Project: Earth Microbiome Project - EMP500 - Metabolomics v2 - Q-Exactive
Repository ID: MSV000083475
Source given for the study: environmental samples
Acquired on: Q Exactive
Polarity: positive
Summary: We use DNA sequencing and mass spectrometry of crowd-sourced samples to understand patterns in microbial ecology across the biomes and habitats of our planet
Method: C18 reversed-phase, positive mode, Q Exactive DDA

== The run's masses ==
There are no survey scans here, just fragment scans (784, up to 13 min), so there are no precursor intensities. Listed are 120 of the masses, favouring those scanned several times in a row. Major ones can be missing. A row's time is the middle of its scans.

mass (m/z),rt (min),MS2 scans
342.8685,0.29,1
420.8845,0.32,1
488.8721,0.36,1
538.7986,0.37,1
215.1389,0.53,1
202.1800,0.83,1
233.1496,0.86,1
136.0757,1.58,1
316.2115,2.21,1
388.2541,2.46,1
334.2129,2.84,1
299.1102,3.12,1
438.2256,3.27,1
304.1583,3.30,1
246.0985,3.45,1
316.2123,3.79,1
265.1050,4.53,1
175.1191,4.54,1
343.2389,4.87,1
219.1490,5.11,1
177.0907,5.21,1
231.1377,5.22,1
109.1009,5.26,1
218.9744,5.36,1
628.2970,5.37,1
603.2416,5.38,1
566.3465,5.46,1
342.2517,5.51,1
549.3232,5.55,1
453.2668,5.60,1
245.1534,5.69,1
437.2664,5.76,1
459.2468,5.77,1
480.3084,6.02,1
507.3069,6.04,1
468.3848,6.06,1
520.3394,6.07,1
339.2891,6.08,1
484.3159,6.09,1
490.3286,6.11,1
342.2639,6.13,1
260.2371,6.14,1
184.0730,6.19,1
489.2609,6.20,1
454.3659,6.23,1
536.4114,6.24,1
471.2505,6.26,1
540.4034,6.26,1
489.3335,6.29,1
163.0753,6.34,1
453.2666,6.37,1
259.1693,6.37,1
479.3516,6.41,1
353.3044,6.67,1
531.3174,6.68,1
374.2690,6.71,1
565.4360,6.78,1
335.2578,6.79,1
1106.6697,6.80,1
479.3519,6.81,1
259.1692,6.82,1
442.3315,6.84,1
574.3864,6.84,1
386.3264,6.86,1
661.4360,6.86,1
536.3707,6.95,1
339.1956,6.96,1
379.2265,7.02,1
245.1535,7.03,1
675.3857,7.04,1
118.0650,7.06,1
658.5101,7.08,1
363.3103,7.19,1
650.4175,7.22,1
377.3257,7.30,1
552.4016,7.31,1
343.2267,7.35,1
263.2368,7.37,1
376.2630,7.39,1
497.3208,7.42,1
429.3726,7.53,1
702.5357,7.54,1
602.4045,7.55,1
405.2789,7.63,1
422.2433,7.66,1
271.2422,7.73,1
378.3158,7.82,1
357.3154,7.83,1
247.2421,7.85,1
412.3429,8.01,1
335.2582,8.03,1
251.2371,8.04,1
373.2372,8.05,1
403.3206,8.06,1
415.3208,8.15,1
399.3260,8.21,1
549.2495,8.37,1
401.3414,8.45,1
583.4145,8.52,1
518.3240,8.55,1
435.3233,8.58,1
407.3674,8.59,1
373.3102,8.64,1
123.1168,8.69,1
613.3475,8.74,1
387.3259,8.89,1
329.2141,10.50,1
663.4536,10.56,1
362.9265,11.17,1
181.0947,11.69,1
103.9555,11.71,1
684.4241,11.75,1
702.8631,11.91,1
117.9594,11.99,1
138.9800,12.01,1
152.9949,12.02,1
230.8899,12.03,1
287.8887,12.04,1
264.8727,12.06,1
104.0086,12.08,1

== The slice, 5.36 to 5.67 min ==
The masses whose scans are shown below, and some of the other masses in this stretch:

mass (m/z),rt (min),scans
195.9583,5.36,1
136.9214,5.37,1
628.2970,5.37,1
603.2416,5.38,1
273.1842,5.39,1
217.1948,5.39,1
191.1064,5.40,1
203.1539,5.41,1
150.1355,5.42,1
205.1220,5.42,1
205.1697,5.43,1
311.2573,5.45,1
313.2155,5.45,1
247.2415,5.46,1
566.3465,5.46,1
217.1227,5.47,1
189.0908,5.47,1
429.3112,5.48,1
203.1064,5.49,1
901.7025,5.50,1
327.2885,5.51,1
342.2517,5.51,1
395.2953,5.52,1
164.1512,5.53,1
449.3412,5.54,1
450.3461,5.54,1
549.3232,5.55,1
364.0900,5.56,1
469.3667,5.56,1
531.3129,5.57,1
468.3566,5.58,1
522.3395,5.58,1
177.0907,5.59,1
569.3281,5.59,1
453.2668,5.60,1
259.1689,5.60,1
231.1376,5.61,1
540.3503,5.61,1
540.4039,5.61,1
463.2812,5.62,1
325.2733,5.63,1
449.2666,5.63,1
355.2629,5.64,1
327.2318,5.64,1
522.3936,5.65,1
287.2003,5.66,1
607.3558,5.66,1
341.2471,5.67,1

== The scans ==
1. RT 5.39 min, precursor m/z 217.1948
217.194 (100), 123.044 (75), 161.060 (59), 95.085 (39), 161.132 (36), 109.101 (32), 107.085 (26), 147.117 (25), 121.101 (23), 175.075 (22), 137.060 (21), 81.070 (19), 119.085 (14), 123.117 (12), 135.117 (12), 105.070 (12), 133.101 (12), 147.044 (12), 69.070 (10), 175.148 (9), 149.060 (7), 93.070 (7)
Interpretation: Ion formula probably C16H25+.
Assigned peaks:
- m/z 69.070 C5H9+
- m/z 81.070 C6H9+
- m/z 93.070 C7H9+
- m/z 95.085 C7H11+
- m/z 105.070 C8H9+
- m/z 107.085 C8H11+
- m/z 109.101 C8H13+
- m/z 119.085 C9H11+ (C7H14 lost)
- m/z 123.117 C9H15+ (C7H10 lost)
- m/z 133.101 C10H13+ (C6H12 lost)
- m/z 147.117 C11H15+ (C5H10 lost)
- m/z 161.132 C12H17+ (C4H8 lost)
- m/z 175.148 C13H19+ (C3H6 lost)
- m/z 217.194 C16H25+ (precursor)

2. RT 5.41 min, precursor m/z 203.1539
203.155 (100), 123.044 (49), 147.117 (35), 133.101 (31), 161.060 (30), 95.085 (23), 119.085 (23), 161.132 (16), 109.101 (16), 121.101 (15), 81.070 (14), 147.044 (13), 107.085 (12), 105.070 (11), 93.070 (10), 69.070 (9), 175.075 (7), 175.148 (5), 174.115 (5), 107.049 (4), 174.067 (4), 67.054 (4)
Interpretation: By mass alone: 161.132 C12H17+, 147.117 C11H15+, 133.101 C10H13+, 119.085 C9H11+, 109.101 C8H13+, 107.085 C8H11+, 105.070 C8H9+, 95.085 C7H11+, 93.070 C7H9+, 81.070 C6H9+, 69.070 C5H9+, 67.054 C5H7+. No confident formula. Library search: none.

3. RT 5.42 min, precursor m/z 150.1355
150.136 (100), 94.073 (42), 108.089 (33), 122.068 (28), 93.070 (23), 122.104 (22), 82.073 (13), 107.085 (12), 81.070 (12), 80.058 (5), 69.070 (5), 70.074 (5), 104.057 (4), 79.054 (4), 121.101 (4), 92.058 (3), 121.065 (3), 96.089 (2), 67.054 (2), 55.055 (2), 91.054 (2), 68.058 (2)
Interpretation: Composition C11H17+; not identified further. What was isolated is the M+1 isotope of that ion.

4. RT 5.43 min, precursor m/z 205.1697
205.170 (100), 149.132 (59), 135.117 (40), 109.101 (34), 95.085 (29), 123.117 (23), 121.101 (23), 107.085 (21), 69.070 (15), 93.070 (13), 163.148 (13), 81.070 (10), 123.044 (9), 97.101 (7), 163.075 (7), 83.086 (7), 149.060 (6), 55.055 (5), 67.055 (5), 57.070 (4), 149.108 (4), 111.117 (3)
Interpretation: Ion formula probably C13H21N2+.
Assigned peaks:
- m/z 55.055 C4H7+
- m/z 57.070 C4H9+
- m/z 67.055 C5H7+
- m/z 69.070 C5H9+
- m/z 81.070 C6H9+
- m/z 83.086 C6H11+
- m/z 93.070 C7H9+
- m/z 95.085 C7H11+
- m/z 97.101 C7H13+
- m/z 107.085 C8H11+ (C5H10N2 lost)
- m/z 109.101 C8H13+ (C5H8N2 lost)
- m/z 111.117 C8H15+ (C5H6N2 lost)
- m/z 123.117 C9H15+ (C4H6N2 lost)
- m/z 149.108 C9H13N2+ (C4H8 lost)
- m/z 149.132 C11H17+ (C2H4N2 lost)
- m/z 163.148 C12H19+ (CH2N2 lost)
- m/z 205.170 C13H21N2+ (precursor)

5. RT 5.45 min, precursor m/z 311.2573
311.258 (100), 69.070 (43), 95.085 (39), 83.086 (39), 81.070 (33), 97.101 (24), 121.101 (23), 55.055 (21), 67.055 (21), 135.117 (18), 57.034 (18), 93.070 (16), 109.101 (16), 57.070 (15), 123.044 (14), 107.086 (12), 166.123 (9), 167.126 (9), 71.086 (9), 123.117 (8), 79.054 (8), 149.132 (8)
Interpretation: Ion C19H35O3+, likely [M+H-H2O]+ of C19H36O4; structure open.
Assigned peaks:
- m/z 55.055 C4H7+
- m/z 57.034 C3H5O+
- m/z 57.070 C4H9+
- m/z 67.055 C5H7+
- m/z 69.070 C5H9+
- m/z 71.086 C5H11+
- m/z 79.054 C6H7+
- m/z 81.070 C6H9+
- m/z 83.086 C6H11+
- m/z 93.070 C7H9+
- m/z 95.085 C7H11+
- m/z 97.101 C7H13+
- m/z 107.086 C8H11+
- m/z 109.101 C8H13+
- m/z 123.044 C7H7O2+
- m/z 123.117 C9H15+
- m/z 149.132 C11H17+
- m/z 311.258 C19H35O3+ (precursor)

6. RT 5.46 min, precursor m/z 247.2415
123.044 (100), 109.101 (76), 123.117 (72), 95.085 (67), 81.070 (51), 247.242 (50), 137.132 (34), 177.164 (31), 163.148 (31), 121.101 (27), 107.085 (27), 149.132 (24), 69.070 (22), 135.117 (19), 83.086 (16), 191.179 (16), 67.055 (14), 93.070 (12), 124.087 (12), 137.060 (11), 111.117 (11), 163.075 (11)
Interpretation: Composition C18H31+; not identified further.
Assigned peaks:
- m/z 67.055 C5H7+
- m/z 69.070 C5H9+
- m/z 81.070 C6H9+
- m/z 83.086 C6H11+
- m/z 93.070 C7H9+
- m/z 95.085 C7H11+
- m/z 107.085 C8H11+
- m/z 109.101 C8H13+
- m/z 111.117 C8H15+
- m/z 123.117 C9H15+
- m/z 137.132 C10H17+
- m/z 149.132 C11H17+ (C7H14 lost)
- m/z 163.148 C12H19+ (C6H12 lost)
- m/z 177.164 C13H21+ (C5H10 lost)
- m/z 191.179 C14H23+ (C4H8 lost)
- m/z 247.242 C18H31+ (precursor)

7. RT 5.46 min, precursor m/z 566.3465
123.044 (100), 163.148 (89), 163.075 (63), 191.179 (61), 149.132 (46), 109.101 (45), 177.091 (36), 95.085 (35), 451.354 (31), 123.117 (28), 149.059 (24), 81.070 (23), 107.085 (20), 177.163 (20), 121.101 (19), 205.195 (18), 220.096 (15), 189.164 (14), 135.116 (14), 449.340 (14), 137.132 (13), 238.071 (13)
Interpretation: Formula candidates: C34H48NO6+, score 0.62; C27H53NO9P+, score 0.13. Under C34H48NO6+: fragments: 449.340 C31H45O2+, 238.071 C11H12NO5+, 220.096 C12H14NO3+, 205.195 C15H25+, 191.179 C14H23+, 189.164 C14H21+, 177.163 C13H21+, 177.091 C11H13O2+, 163.148 C12H19+, 163.075 C10H11O2+, 149.132 C11H17+, 149.059 C9H9O2+, 137.132 C10H17+, 123.117 C9H15+, 123.044 C7H7O2+, 109.101 C8H13+, 107.085 C8H11+, 95.085 C7H11+, 81.070 C6H9+. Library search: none.

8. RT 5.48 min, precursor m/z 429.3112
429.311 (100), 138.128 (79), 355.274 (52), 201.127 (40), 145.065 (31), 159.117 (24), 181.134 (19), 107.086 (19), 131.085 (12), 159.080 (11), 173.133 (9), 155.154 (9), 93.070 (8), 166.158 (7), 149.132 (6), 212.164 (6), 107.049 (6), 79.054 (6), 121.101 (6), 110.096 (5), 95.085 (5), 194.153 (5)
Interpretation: Composition C26H41N2O3+; not identified further.
Assigned peaks:
- m/z 79.054 C6H7+
- m/z 93.070 C7H9+
- m/z 95.085 C7H11+
- m/z 107.049 C7H7O+
- m/z 107.086 C8H11+
- m/z 110.096 C7H12N+
- m/z 131.085 C10H11+
- m/z 138.128 C9H16N+
- m/z 145.065 C10H9O+
- m/z 149.132 C11H17+
- m/z 155.154 C9H19N2+
- m/z 159.080 C11H11O+
- m/z 159.117 C12H15+
- m/z 166.158 C11H20N+
- m/z 173.133 C13H17+
- m/z 181.134 C10H17N2O+
- m/z 194.153 C12H20NO+
- m/z 201.127 C14H17O+
- m/z 212.164 C12H22NO2+
- m/z 355.274 C23H35N2O+ (C3H6O2 lost)
- m/z 429.311 C26H41N2O3+ (precursor)

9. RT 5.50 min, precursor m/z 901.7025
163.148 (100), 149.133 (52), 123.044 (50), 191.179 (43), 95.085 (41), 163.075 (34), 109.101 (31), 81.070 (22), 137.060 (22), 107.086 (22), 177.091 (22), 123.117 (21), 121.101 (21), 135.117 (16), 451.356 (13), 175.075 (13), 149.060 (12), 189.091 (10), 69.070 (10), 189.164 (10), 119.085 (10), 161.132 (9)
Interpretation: By mass alone: 163.148 C12H19+, 161.132 C12H17+, 149.133 C11H17+, 123.117 C9H15+, 123.044 C7H7O2+, 119.085 C9H11+, 109.101 C8H13+, 107.086 C8H11+, 95.085 C7H11+, 81.070 C6H9+, 69.070 C5H9+. No confident formula. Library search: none.

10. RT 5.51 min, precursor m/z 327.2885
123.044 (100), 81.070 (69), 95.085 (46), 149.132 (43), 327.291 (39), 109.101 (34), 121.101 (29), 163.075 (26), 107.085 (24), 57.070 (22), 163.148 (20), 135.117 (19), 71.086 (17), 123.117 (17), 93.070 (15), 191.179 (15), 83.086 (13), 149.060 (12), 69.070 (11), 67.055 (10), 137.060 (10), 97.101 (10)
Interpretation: Composition C20H39O3+; not identified further.
Assigned peaks:
- m/z 57.070 C4H9+
- m/z 67.055 C5H7+
- m/z 69.070 C5H9+
- m/z 71.086 C5H11+
- m/z 81.070 C6H9+
- m/z 83.086 C6H11+
- m/z 93.070 C7H9+
- m/z 95.085 C7H11+
- m/z 97.101 C7H13+
- m/z 107.085 C8H11+
- m/z 109.101 C8H13+
- m/z 123.117 C9H15+
- m/z 149.132 C11H17+
- m/z 163.148 C12H19+
- m/z 327.291 C20H39O3+ (precursor)

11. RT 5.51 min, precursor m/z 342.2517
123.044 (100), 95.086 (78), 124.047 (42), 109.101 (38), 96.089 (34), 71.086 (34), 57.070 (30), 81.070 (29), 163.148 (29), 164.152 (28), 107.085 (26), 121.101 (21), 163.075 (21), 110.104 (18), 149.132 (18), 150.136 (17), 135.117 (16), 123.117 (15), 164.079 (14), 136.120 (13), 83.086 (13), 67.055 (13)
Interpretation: By mass alone: 163.148 C12H19+, 149.132 C11H17+, 123.117 C9H15+, 123.044 C7H7O2+, 109.101 C8H13+, 107.085 C8H11+, 95.086 C7H11+, 83.086 C6H11+, 81.070 C6H9+, 71.086 C5H11+, 67.055 C5H7+, 57.070 C4H9+. No confident formula. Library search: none.

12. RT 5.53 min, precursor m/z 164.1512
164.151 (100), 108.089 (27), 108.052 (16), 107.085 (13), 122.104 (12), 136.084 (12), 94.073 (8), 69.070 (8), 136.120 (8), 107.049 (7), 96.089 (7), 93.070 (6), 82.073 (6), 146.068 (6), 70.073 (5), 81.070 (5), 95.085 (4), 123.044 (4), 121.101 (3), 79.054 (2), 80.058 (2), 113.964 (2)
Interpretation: Composition C12H19+; not identified further. What was isolated is the M+1 isotope of that ion.

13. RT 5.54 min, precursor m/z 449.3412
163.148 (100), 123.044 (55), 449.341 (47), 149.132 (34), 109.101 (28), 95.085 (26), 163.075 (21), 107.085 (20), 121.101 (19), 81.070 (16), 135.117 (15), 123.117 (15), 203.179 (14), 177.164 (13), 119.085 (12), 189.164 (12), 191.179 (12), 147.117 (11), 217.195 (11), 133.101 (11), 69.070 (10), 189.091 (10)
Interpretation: Ion formula probably C31H45O2+. Likely class: Prenol lipids.
Assigned peaks:
- m/z 69.070 C5H9+
- m/z 81.070 C6H9+
- m/z 95.085 C7H11+
- m/z 107.085 C8H11+
- m/z 109.101 C8H13+
- m/z 119.085 C9H11+
- m/z 123.044 C7H7O2+
- m/z 123.117 C9H15+
- m/z 133.101 C10H13+
- m/z 147.117 C11H15+
- m/z 149.132 C11H17+
- m/z 163.075 C10H11O2+
- m/z 163.148 C12H19+
- m/z 177.164 C13H21+
- m/z 189.091 C12H13O2+
- m/z 189.164 C14H21+
- m/z 191.179 C14H23+
- m/z 203.179 C15H23+
- m/z 217.195 C16H25+
- m/z 449.341 C31H45O2+ (precursor)

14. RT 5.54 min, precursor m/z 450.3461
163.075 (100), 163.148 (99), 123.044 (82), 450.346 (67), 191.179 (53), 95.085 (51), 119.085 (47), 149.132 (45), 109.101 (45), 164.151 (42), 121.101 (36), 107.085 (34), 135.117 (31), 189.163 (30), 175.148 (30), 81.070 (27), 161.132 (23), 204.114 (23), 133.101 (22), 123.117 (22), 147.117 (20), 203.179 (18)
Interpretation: By mass alone: 163.148 C12H19+, 161.132 C12H17+, 149.132 C11H17+, 147.117 C11H15+, 133.101 C10H13+, 123.117 C9H15+, 123.044 C7H7O2+, 119.085 C9H11+, 109.101 C8H13+, 107.085 C8H11+, 95.085 C7H11+, 81.070 C6H9+. No confident formula. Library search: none.

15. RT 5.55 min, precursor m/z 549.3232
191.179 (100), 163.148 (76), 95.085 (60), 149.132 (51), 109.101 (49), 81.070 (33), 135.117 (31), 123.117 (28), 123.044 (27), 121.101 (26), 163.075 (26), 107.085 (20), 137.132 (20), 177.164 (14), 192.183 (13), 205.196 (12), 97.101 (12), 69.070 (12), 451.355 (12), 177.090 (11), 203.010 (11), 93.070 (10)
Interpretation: Ion C31H49O6S+, likely [M+H]+ of C31H48O6S; structure open. Likely class: Prenol lipids.
Assigned peaks:
- m/z 69.070 C5H9+
- m/z 81.070 C6H9+
- m/z 93.070 C7H9+
- m/z 95.085 C7H11+
- m/z 97.101 C7H13+
- m/z 107.085 C8H11+
- m/z 109.101 C8H13+
- m/z 123.044 C7H7O2+
- m/z 123.117 C9H15+
- m/z 137.132 C10H17+
- m/z 149.132 C11H17+
- m/z 163.075 C10H11O2+
- m/z 163.148 C12H19+
- m/z 177.090 C11H13O2+
- m/z 177.164 C13H21+
- m/z 191.179 C14H23+
- m/z 205.196 C15H25+
- m/z 451.355 C31H47O2+ (H2O4S lost)

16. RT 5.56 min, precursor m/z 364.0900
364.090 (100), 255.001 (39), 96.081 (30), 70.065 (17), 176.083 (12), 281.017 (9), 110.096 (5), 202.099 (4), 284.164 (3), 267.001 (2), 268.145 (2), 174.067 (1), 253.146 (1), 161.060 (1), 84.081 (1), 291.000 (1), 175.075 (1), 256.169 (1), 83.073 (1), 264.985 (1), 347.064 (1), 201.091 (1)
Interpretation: Formula candidates: C12H19N3O8P+, score 0.53; C18H23BrNO2+, score 0.35; C17H15N3NaO5+, score 0.10. Top candidate: [M+H]+ of C12H18N3O8P. Under C12H19N3O8P+: assigned product ions: 281.017 C7H10N2O8P+, 267.001 C6H8N2O8P+, 255.001 C5H8N2O8P+, 110.096 C7H12N+, 96.081 C6H10N+, 70.065 C4H8N+. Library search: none.

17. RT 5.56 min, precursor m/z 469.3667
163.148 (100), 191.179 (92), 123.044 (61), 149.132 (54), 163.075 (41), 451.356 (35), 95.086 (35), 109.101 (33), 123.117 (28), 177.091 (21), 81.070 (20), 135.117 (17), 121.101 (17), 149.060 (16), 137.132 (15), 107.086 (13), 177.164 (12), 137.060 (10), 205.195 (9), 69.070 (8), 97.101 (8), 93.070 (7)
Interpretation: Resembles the [M+H-H2O]+ spectrum of Allobetulin (CC1(C)CCC23CCC4(C)C(CCC5C6(C)CCC(O)C(C)(C)C6CCC54C)C2C1OC3, m/z 425.3778); the precursor differs by +CO2. That gives C31H49O3+. Probably a carboxyl group added; the site is not known. The scaffold is a hypothesis.
Assigned peaks:
- m/z 69.070 C5H9+
- m/z 81.070 C6H9+
- m/z 93.070 C7H9+
- m/z 95.086 C7H11+
- m/z 97.101 C7H13+
- m/z 107.086 C8H11+
- m/z 109.101 C8H13+
- m/z 123.044 C7H7O2+
- m/z 123.117 C9H15+
- m/z 137.060 C8H9O2+
- m/z 137.132 C10H17+
- m/z 149.060 C9H9O2+
- m/z 149.132 C11H17+
- m/z 163.075 C10H11O2+
- m/z 163.148 C12H19+
- m/z 177.091 C11H13O2+
- m/z 177.164 C13H21+
- m/z 191.179 C14H23+
- m/z 205.195 C15H25+
- m/z 451.356 C31H47O2+ (H2O lost)

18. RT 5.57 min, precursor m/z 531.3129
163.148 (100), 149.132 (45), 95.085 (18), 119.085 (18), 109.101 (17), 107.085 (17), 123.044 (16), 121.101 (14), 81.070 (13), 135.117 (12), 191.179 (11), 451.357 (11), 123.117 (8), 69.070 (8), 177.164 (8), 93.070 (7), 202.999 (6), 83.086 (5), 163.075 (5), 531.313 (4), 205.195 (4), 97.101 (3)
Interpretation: Appears at about the same time as scan 15, and the two masses fit one molecule, C31H48O6S, as [M+H]+ there and [M+H-H2O]+ here. That would make the ion C31H47O5S+.
Assigned peaks:
- m/z 69.070 C5H9+
- m/z 81.070 C6H9+
- m/z 83.086 C6H11+
- m/z 93.070 C7H9+
- m/z 95.085 C7H11+
- m/z 107.085 C8H11+
- m/z 109.101 C8H13+
- m/z 119.085 C9H11+
- m/z 123.044 C7H7O2+
- m/z 123.117 C9H15+
- m/z 149.132 C11H17+
- m/z 163.075 C10H11O2+
- m/z 163.148 C12H19+
- m/z 177.164 C13H21+
- m/z 191.179 C14H23+
- m/z 451.357 C31H47O2+ (SO3 lost)
- m/z 531.313 C31H47O5S+ (precursor)

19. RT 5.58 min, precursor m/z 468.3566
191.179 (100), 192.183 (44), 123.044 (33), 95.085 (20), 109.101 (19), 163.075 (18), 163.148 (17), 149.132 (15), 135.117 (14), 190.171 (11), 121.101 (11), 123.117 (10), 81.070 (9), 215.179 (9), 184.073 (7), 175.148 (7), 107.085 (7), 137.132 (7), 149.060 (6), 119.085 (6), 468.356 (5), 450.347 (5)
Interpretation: By mass alone: 163.148 C12H19+, 149.132 C11H17+, 137.132 C10H17+, 123.117 C9H15+, 123.044 C7H7O2+, 119.085 C9H11+, 109.101 C8H13+, 107.085 C8H11+, 95.085 C7H11+, 81.070 C6H9+. No confident formula. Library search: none.

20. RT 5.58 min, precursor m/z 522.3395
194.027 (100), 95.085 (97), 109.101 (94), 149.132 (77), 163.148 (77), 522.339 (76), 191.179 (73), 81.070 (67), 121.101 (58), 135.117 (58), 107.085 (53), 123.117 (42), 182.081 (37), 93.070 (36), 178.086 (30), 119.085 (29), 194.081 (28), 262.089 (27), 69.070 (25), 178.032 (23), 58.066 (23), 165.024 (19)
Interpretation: By mass alone: 163.148 C12H19+, 149.132 C11H17+, 123.117 C9H15+, 119.085 C9H11+, 109.101 C8H13+, 107.085 C8H11+, 95.085 C7H11+, 93.070 C7H9+, 81.070 C6H9+, 69.070 C5H9+, 58.066 C3H8N+. No confident formula. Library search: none.

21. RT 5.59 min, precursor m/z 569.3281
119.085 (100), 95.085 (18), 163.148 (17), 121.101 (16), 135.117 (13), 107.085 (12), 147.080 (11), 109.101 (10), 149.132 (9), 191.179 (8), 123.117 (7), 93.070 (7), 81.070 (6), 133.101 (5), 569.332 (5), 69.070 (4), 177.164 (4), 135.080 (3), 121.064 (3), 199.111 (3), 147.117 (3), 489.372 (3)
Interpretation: Ion formula probably C28H50NaO10+. The call may need more than this one scan.
Assigned peaks:
- m/z 81.070 C6H9+
- m/z 93.070 C7H9+
- m/z 95.085 C7H11+
- m/z 107.085 C8H11+
- m/z 109.101 C8H13+
- m/z 119.085 C9H11+
- m/z 123.117 C9H15+
- m/z 133.101 C10H13+
- m/z 147.080 C10H11O+
- m/z 149.132 C11H17+
- m/z 163.148 C12H19+
- m/z 191.179 C14H23+
- m/z 569.332 C28H50NaO10+ (precursor)

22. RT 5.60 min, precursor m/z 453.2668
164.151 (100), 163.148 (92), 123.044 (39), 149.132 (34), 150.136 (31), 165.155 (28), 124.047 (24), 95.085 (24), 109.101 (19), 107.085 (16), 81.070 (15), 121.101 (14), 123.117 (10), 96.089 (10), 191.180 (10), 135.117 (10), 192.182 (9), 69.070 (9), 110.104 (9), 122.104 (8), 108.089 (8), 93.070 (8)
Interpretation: By mass alone: 163.148 C12H19+, 149.132 C11H17+, 123.117 C9H15+, 123.044 C7H7O2+, 109.101 C8H13+, 107.085 C8H11+, 95.085 C7H11+, 93.070 C7H9+, 81.070 C6H9+, 69.070 C5H9+. No confident formula. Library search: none.

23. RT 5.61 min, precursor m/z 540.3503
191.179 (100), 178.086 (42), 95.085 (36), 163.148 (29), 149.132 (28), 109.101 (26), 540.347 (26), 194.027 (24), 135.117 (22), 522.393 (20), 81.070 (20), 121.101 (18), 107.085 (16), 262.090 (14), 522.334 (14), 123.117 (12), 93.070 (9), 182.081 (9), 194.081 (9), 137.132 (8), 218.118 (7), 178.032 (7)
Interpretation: By mass alone: 163.148 C12H19+, 149.132 C11H17+, 137.132 C10H17+, 123.117 C9H15+, 109.101 C8H13+, 107.085 C8H11+, 95.085 C7H11+, 93.070 C7H9+, 81.070 C6H9+. Formula candidates: C33H50NO3S+, score 0.12. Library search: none.

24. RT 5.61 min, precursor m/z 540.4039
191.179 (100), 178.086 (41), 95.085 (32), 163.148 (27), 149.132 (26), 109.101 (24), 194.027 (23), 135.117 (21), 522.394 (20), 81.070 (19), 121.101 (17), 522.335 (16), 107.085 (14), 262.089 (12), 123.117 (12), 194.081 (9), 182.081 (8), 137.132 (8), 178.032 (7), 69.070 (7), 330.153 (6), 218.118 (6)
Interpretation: Precursor ion composition C34H54NO4+; no structure assigned.
Assigned peaks:
- m/z 69.070 C5H9+
- m/z 81.070 C6H9+
- m/z 95.085 C7H11+
- m/z 107.085 C8H11+
- m/z 109.101 C8H13+
- m/z 123.117 C9H15+
- m/z 137.132 C10H17+
- m/z 149.132 C11H17+
- m/z 163.148 C12H19+
- m/z 178.086 C10H12NO2+
- m/z 182.081 C9H12NO3+
- m/z 191.179 C14H23+
- m/z 194.081 C10H12NO3+
- m/z 218.118 C13H16NO2+
- m/z 522.394 C34H52NO3+ (H2O lost)

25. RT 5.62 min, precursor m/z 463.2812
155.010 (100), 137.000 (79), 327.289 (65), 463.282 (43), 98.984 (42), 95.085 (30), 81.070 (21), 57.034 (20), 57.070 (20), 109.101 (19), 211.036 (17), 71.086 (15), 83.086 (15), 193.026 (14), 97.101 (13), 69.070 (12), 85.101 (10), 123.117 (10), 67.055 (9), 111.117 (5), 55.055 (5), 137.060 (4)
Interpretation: Ion formula probably C28H40NaO4+. This ion alone may not settle the call.
Assigned peaks:
- m/z 55.055 C4H7+
- m/z 57.034 C3H5O+
- m/z 57.070 C4H9+
- m/z 67.055 C5H7+
- m/z 69.070 C5H9+
- m/z 71.086 C5H11+
- m/z 81.070 C6H9+
- m/z 83.086 C6H11+
- m/z 85.101 C6H13+
- m/z 95.085 C7H11+
- m/z 97.101 C7H13+
- m/z 109.101 C8H13+
- m/z 111.117 C8H15+
- m/z 123.117 C9H15+
- m/z 193.026 C11H6NaO2+
- m/z 211.036 C11H8NaO3+
- m/z 463.282 C28H40NaO4+ (precursor)

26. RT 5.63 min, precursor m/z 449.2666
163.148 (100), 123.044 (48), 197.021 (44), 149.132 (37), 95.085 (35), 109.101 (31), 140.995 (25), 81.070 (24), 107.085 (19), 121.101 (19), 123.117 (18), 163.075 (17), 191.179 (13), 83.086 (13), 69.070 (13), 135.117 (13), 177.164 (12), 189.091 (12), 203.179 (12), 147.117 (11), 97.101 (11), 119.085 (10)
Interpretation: By mass alone: 163.148 C12H19+, 149.132 C11H17+, 147.117 C11H15+, 123.117 C9H15+, 123.044 C7H7O2+, 119.085 C9H11+, 109.101 C8H13+, 107.085 C8H11+, 97.101 C7H13+, 95.085 C7H11+, 83.086 C6H11+, 81.070 C6H9+, 69.070 C5H9+. Formula candidates: C22H42O7P+, score 0.30. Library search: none. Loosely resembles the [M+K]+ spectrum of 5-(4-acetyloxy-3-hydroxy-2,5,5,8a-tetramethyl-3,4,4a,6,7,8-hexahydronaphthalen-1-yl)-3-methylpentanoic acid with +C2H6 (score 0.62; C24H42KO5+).

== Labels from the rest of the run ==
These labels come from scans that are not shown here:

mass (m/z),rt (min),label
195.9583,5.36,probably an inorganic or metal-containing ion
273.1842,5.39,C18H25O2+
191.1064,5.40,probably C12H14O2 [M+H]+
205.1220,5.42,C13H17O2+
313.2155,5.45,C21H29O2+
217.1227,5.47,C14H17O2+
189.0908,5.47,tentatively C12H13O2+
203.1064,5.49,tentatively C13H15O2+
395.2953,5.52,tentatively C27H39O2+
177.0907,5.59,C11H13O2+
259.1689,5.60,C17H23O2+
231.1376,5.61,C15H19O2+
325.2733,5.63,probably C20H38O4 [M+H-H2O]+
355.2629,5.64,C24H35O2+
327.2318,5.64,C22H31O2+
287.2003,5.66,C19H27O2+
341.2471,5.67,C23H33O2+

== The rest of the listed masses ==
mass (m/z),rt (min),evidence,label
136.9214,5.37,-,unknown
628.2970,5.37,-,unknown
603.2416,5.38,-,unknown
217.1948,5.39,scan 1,tentatively C16H25+
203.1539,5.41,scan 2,unknown
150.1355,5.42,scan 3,perhaps an isotope peak of C11H17+
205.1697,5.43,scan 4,tentatively C13H21N2+
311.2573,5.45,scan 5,probably C19H36O4 [M+H-H2O]+
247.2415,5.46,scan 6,C18H31+
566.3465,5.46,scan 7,unknown
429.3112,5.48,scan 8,C26H41N2O3+
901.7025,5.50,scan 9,unknown
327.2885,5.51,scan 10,C20H39O3+
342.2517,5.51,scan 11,unknown
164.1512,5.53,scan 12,perhaps an isotope peak of C12H19+
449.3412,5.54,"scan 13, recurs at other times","tentatively C31H45O2+ (perhaps background, or a peak's tail)"
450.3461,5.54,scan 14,unknown
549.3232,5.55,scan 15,probably C31H48O6S [M+H]+
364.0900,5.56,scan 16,unknown
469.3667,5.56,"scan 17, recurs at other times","C31H49O3+ (perhaps background, or a peak's tail)"
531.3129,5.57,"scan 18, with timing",probably [M+H-H2O]+ of the molecule that gives 549.3232 (C31H48O6S)
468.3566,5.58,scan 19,unknown
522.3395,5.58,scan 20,unknown
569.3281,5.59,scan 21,tentatively C28H50NaO10+
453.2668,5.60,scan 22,unknown
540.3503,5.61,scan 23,unknown
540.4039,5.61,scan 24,C34H54NO4+
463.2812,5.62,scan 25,tentatively C28H40NaO4+
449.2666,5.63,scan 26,unknown
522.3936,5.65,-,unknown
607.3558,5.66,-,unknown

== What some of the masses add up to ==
- At 5.55 min, 2 masses probably come from one molecule, C31H48O6S: 549.3232 [M+H]+ and 531.3129 [M+H-H2O]+.